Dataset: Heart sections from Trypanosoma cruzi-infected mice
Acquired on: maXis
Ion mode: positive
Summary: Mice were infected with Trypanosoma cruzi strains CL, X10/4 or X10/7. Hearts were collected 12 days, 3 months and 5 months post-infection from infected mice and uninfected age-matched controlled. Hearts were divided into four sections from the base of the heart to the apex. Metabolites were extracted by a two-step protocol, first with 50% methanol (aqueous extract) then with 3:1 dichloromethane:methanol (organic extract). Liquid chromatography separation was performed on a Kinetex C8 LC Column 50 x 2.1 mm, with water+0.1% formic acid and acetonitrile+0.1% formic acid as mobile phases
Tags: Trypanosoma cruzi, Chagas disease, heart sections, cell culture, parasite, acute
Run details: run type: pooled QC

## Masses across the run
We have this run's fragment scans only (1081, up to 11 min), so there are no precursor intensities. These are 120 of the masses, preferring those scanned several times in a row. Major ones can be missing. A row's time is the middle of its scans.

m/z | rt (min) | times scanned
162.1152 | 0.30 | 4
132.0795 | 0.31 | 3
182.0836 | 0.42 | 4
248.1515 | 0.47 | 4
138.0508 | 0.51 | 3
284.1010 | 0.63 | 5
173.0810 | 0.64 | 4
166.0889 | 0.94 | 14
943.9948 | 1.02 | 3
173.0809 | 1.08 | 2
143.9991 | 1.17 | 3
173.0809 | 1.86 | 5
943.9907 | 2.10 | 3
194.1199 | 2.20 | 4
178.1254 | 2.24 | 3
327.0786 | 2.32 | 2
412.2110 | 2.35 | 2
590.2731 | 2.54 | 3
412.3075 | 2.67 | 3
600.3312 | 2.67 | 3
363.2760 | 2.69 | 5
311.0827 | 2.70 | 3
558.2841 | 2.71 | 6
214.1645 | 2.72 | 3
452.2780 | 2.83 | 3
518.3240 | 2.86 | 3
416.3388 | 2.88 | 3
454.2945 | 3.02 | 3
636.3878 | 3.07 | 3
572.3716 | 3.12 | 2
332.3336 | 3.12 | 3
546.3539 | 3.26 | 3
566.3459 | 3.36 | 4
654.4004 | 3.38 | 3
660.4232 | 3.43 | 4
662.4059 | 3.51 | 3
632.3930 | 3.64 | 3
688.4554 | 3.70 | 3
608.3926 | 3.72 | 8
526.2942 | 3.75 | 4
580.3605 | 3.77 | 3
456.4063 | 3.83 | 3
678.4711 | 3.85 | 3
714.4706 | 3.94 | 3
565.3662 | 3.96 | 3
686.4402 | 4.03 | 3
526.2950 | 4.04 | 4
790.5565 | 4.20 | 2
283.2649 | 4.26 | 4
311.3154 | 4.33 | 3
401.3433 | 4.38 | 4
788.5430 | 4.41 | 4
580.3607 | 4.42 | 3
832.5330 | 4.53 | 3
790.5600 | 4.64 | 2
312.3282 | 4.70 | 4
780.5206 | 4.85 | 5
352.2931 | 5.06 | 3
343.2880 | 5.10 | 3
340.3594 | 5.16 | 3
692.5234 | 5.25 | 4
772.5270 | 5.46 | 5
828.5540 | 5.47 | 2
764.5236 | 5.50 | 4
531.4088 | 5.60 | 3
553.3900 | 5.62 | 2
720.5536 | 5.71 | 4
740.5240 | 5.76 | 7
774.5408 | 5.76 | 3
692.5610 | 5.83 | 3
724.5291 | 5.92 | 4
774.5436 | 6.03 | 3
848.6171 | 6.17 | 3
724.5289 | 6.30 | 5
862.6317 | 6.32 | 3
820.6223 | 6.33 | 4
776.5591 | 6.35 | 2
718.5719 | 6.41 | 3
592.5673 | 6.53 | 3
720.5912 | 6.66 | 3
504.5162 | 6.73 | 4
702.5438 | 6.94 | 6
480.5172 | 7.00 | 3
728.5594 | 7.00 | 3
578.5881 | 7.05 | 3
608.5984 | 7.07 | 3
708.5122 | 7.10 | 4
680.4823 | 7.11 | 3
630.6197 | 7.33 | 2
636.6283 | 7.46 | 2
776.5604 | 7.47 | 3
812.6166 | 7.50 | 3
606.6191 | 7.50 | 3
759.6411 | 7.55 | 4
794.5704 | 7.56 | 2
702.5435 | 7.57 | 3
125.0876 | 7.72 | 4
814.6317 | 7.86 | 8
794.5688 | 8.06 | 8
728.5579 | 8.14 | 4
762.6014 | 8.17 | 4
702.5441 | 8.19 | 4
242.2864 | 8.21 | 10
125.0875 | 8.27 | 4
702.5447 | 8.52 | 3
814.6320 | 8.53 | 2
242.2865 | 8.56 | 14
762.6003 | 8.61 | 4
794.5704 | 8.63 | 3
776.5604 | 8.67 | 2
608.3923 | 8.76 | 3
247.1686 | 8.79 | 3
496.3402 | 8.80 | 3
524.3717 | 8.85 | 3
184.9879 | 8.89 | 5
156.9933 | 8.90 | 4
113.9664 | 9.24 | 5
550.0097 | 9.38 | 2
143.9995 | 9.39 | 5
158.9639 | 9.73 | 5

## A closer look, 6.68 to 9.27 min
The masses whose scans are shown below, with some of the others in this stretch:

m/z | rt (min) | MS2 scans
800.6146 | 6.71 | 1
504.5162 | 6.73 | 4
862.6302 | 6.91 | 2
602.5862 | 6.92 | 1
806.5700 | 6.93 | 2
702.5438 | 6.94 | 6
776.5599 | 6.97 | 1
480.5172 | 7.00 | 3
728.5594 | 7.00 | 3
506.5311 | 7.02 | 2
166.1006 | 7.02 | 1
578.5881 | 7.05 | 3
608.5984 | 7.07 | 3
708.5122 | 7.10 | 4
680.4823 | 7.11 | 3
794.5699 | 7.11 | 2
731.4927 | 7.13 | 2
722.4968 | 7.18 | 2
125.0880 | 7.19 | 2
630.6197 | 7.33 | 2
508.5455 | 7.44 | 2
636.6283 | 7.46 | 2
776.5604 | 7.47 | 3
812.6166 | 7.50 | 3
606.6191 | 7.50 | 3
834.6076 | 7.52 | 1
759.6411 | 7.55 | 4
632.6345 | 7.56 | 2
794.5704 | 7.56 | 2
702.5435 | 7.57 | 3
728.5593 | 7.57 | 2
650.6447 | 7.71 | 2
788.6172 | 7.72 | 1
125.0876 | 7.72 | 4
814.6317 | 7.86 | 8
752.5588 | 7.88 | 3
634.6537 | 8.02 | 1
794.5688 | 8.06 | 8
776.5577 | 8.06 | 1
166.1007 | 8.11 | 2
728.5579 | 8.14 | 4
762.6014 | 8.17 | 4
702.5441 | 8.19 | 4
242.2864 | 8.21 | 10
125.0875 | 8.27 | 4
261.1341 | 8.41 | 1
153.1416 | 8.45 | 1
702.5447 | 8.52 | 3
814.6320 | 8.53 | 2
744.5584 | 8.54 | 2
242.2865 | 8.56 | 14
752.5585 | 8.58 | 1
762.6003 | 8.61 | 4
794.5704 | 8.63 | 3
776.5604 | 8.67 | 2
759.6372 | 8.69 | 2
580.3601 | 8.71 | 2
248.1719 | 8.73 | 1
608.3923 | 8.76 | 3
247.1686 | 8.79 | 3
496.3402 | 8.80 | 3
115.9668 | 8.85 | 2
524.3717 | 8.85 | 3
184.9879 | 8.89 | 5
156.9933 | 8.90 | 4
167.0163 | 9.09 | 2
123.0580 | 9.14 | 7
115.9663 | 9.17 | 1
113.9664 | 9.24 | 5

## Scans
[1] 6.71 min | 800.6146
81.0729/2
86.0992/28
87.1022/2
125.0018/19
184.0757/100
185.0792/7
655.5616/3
Tentative composition C45H87NO8P+. A better scan would help confirm this.

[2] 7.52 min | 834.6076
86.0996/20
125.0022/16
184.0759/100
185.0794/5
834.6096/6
Probably PC 40:6, C48H84NO8P, as [M+H]+. A better scan would help confirm this.

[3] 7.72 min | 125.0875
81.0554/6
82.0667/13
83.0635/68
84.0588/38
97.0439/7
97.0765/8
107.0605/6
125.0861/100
Not annotated.

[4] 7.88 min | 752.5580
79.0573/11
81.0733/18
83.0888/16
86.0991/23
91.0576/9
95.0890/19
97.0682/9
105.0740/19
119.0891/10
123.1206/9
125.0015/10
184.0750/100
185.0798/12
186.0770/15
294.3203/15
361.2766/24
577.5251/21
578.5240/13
Tentative composition C43H79NO7P+. Class: Glycerophospholipids.
Peak assignments:
  578.5240 = C33H73NO4P+
  577.5251 = C40H67NO+•

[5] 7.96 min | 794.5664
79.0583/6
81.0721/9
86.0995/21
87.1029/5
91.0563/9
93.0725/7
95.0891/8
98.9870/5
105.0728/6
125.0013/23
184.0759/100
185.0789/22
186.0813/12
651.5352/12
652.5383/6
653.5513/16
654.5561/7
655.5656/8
The ion is C45H81NO8P+. Class: Glycerophospholipids. A better scan would help confirm this.
Peak assignments:
  655.5656 = C43H75O4+
  653.5513 = C43H73O4+

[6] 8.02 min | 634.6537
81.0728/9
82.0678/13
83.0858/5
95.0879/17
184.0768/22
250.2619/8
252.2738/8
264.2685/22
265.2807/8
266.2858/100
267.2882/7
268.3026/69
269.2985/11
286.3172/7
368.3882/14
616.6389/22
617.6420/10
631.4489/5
Fragments with one fitting formula: 83.0858 C6H11+.

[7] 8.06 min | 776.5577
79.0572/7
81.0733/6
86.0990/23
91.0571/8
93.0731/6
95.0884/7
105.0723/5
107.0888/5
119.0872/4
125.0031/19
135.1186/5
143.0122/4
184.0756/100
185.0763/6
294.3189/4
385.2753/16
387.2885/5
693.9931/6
Tentatively the lipid PE O-40:7 (C45H78NO7P, [M+H]+). A better scan would help confirm this.
Peak assignments:
  387.2885 = C25H39O3+
  385.2753 = C25H37O3+

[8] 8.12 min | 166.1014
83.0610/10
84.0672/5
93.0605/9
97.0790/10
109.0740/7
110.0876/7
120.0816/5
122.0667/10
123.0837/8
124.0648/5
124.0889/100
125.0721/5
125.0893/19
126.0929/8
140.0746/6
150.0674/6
Not annotated.

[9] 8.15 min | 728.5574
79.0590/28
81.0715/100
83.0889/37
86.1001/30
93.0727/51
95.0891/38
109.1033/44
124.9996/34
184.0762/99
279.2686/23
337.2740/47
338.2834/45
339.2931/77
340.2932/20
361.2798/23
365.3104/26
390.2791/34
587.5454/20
Tentative composition C41H79NO7P+.

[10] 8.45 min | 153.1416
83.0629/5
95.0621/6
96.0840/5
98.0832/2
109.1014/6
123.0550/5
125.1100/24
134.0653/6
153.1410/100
Precursor loses C2H4 to 125.1100.

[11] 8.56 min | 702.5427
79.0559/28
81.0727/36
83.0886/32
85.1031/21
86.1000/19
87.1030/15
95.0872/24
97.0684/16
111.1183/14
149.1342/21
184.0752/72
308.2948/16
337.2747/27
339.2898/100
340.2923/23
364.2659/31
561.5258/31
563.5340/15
The ion is C39H77NO7P+. Class: Glycerophospholipids. A better scan would help confirm this.
Peak assignments:
  561.5258 = C37H69O3+
  364.2659 = C25H34NO+
  339.2898 = C21H39O3+
  337.2747 = C21H37O3+
  308.2948 = C20H38NO+

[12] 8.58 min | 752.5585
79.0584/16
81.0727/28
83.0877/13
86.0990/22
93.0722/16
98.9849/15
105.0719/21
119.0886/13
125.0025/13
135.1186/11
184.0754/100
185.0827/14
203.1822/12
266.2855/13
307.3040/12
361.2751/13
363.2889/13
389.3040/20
Tentative composition C43H79NO7P+.
Peak assignments:
  389.3040 = C25H41O3+
  363.2889 = C23H39O3+
  361.2751 = C23H37O3+
  266.2855 = C18H36N+
  98.9849 = H4O4P+

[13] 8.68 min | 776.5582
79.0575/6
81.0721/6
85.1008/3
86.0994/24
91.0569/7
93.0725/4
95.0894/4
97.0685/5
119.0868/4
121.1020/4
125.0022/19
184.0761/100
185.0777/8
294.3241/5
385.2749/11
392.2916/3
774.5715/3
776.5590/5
The ion is C45H79NO7P+. Class: Glycerophospholipids. A better scan would help confirm this.
Peak assignments:
  776.5590 = C45H79NO7P+ precursor
  385.2749 = C25H37O3+
  121.1020 = C9H13+

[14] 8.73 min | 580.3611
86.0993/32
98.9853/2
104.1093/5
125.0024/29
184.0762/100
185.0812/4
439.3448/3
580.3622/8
C28H55NO9P+; most likely C28H54NO9P as [M+H]+. No structure assigned. Class: Glycerophospholipids.

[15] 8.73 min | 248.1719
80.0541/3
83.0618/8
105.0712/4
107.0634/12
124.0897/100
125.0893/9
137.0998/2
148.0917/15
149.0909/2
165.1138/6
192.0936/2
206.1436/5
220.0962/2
The ion is C12H19N6+. What was isolated is the M+1 isotope of that ion.

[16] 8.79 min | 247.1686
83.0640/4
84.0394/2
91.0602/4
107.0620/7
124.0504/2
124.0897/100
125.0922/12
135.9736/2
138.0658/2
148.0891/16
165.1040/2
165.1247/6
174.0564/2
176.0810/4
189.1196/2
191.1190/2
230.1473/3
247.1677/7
Tentative composition C12H19N6+. A better scan would help confirm this. Some main peaks are unassigned, so the spectrum may be mixed.

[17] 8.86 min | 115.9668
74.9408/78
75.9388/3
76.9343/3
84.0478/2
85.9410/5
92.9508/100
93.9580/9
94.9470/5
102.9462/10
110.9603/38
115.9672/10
Likely inorganic or metal-containing ion.

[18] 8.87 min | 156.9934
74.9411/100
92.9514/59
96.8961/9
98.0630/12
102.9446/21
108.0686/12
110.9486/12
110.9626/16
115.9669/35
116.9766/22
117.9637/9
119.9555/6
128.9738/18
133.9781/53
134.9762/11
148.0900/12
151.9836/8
Likely inorganic or metal-containing ion.

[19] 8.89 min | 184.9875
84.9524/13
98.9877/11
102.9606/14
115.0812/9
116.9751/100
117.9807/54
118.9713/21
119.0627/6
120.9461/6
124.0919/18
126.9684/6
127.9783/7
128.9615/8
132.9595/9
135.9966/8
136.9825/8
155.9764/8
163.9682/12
Likely inorganic or metal-containing ion. A better scan would help confirm this.

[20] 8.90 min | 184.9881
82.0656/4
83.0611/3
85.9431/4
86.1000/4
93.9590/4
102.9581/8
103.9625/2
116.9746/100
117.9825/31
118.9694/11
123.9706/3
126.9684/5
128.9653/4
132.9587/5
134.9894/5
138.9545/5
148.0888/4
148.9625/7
Likely inorganic or metal-containing ion.

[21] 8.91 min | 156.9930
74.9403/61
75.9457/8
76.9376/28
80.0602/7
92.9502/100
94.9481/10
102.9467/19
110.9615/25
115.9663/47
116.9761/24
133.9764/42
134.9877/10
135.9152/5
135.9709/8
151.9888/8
Likely inorganic or metal-containing ion.

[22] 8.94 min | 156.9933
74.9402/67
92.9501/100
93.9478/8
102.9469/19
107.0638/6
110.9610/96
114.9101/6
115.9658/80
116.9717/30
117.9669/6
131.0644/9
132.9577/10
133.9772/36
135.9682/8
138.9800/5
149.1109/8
Likely inorganic or metal-containing ion.

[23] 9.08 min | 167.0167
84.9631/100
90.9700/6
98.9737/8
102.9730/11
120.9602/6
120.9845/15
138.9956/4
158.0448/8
Likely inorganic or metal-containing ion.

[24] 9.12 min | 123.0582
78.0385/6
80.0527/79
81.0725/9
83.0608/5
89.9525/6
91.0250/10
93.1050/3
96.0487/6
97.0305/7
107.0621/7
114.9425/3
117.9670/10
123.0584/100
Precursor loses HNCO to 80.0527.

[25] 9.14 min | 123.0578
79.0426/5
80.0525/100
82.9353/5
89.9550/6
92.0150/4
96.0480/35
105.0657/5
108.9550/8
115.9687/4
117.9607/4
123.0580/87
Precursor loses HCN to 96.0480, HNCO to 80.0525.

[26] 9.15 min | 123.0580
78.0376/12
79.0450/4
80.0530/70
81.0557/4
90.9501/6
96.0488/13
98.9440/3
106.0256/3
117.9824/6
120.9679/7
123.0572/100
Precursor loses HNCO to 80.0530, CH3NO to 78.0376.

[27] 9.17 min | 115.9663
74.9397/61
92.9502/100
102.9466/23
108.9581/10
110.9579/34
Likely inorganic or metal-containing ion.

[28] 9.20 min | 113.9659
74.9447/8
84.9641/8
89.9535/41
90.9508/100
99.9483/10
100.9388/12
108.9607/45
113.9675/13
Likely inorganic or metal-containing ion.

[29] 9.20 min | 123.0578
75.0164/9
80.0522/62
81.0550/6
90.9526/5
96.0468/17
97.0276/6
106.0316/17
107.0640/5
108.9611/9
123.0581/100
Precursor loses NH3 to 106.0316, HCN to 96.0468, HNCO to 80.0522.

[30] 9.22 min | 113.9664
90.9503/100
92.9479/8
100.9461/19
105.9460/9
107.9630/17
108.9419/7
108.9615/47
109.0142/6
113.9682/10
Likely inorganic or metal-containing ion. A better scan would help confirm this.

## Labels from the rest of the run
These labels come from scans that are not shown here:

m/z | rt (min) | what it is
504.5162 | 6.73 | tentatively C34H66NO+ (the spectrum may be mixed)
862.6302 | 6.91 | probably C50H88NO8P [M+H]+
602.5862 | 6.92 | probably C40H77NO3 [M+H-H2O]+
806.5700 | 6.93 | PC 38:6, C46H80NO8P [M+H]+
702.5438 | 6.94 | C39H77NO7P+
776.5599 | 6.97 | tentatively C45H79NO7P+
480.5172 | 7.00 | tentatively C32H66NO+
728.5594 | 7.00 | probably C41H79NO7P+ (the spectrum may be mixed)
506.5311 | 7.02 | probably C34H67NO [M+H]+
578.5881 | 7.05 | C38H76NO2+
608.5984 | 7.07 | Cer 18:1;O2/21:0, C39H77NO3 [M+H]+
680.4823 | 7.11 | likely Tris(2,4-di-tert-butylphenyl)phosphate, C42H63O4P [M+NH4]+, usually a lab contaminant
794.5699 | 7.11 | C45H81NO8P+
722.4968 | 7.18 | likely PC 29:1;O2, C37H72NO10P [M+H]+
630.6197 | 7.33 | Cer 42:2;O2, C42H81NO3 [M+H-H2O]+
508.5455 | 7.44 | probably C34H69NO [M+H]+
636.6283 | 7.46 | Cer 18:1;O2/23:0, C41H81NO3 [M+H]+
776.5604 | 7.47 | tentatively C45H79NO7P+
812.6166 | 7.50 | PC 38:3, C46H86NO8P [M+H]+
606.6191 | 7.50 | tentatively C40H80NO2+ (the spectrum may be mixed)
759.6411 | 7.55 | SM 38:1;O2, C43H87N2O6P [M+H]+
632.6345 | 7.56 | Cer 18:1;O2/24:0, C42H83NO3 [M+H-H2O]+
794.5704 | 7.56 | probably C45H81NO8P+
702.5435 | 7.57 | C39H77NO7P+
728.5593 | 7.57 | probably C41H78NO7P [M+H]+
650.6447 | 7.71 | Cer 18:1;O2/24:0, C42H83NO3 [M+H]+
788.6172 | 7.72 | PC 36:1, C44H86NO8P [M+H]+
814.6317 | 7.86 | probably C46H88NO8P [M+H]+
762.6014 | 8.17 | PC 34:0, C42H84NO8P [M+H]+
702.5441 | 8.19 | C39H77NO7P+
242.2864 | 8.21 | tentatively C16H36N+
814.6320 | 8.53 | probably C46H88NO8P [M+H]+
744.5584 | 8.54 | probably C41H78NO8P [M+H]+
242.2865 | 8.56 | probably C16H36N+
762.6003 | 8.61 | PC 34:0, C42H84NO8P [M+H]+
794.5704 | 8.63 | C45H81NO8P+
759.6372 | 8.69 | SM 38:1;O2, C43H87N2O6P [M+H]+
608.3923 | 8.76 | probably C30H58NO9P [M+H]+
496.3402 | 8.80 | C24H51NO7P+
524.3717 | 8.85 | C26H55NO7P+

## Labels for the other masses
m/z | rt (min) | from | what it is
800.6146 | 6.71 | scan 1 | tentatively C45H87NO8P+
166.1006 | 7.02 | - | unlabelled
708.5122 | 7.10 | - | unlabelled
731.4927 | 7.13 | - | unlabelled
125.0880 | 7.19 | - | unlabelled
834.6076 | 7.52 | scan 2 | likely PC 40:6, C48H84NO8P [M+H]+
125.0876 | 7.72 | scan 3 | unlabelled
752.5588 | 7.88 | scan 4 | tentatively C43H79NO7P+
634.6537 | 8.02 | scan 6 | unlabelled
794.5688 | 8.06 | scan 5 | probably C45H81NO8P+
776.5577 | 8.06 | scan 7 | tentatively PE O-40:7, C45H78NO7P [M+H]+
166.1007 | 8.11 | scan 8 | unlabelled
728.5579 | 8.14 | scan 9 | tentatively C41H79NO7P+
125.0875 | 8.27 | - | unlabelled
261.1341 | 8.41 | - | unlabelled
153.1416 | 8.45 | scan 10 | unlabelled
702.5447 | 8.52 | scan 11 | probably C39H77NO7P+
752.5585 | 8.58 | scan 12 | tentatively C43H79NO7P+
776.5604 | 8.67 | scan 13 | probably C45H79NO7P+
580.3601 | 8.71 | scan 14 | probably C28H54NO9P [M+H]+
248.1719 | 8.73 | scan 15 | perhaps an isotope peak of C12H19N6+
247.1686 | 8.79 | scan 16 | tentatively C12H19N6+ (the spectrum may be mixed)
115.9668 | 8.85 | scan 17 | probably an inorganic or metal-containing ion
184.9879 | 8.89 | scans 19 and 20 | probably an inorganic or metal-containing ion
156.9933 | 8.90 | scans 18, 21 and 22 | probably an inorganic or metal-containing ion
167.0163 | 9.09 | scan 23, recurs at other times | probably an inorganic or metal-containing ion (perhaps background, or a peak's tail)
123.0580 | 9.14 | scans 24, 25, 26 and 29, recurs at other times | unlabelled (perhaps background, or a peak's tail)
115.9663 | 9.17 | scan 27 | probably an inorganic or metal-containing ion
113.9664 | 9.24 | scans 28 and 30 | probably an inorganic or metal-containing ion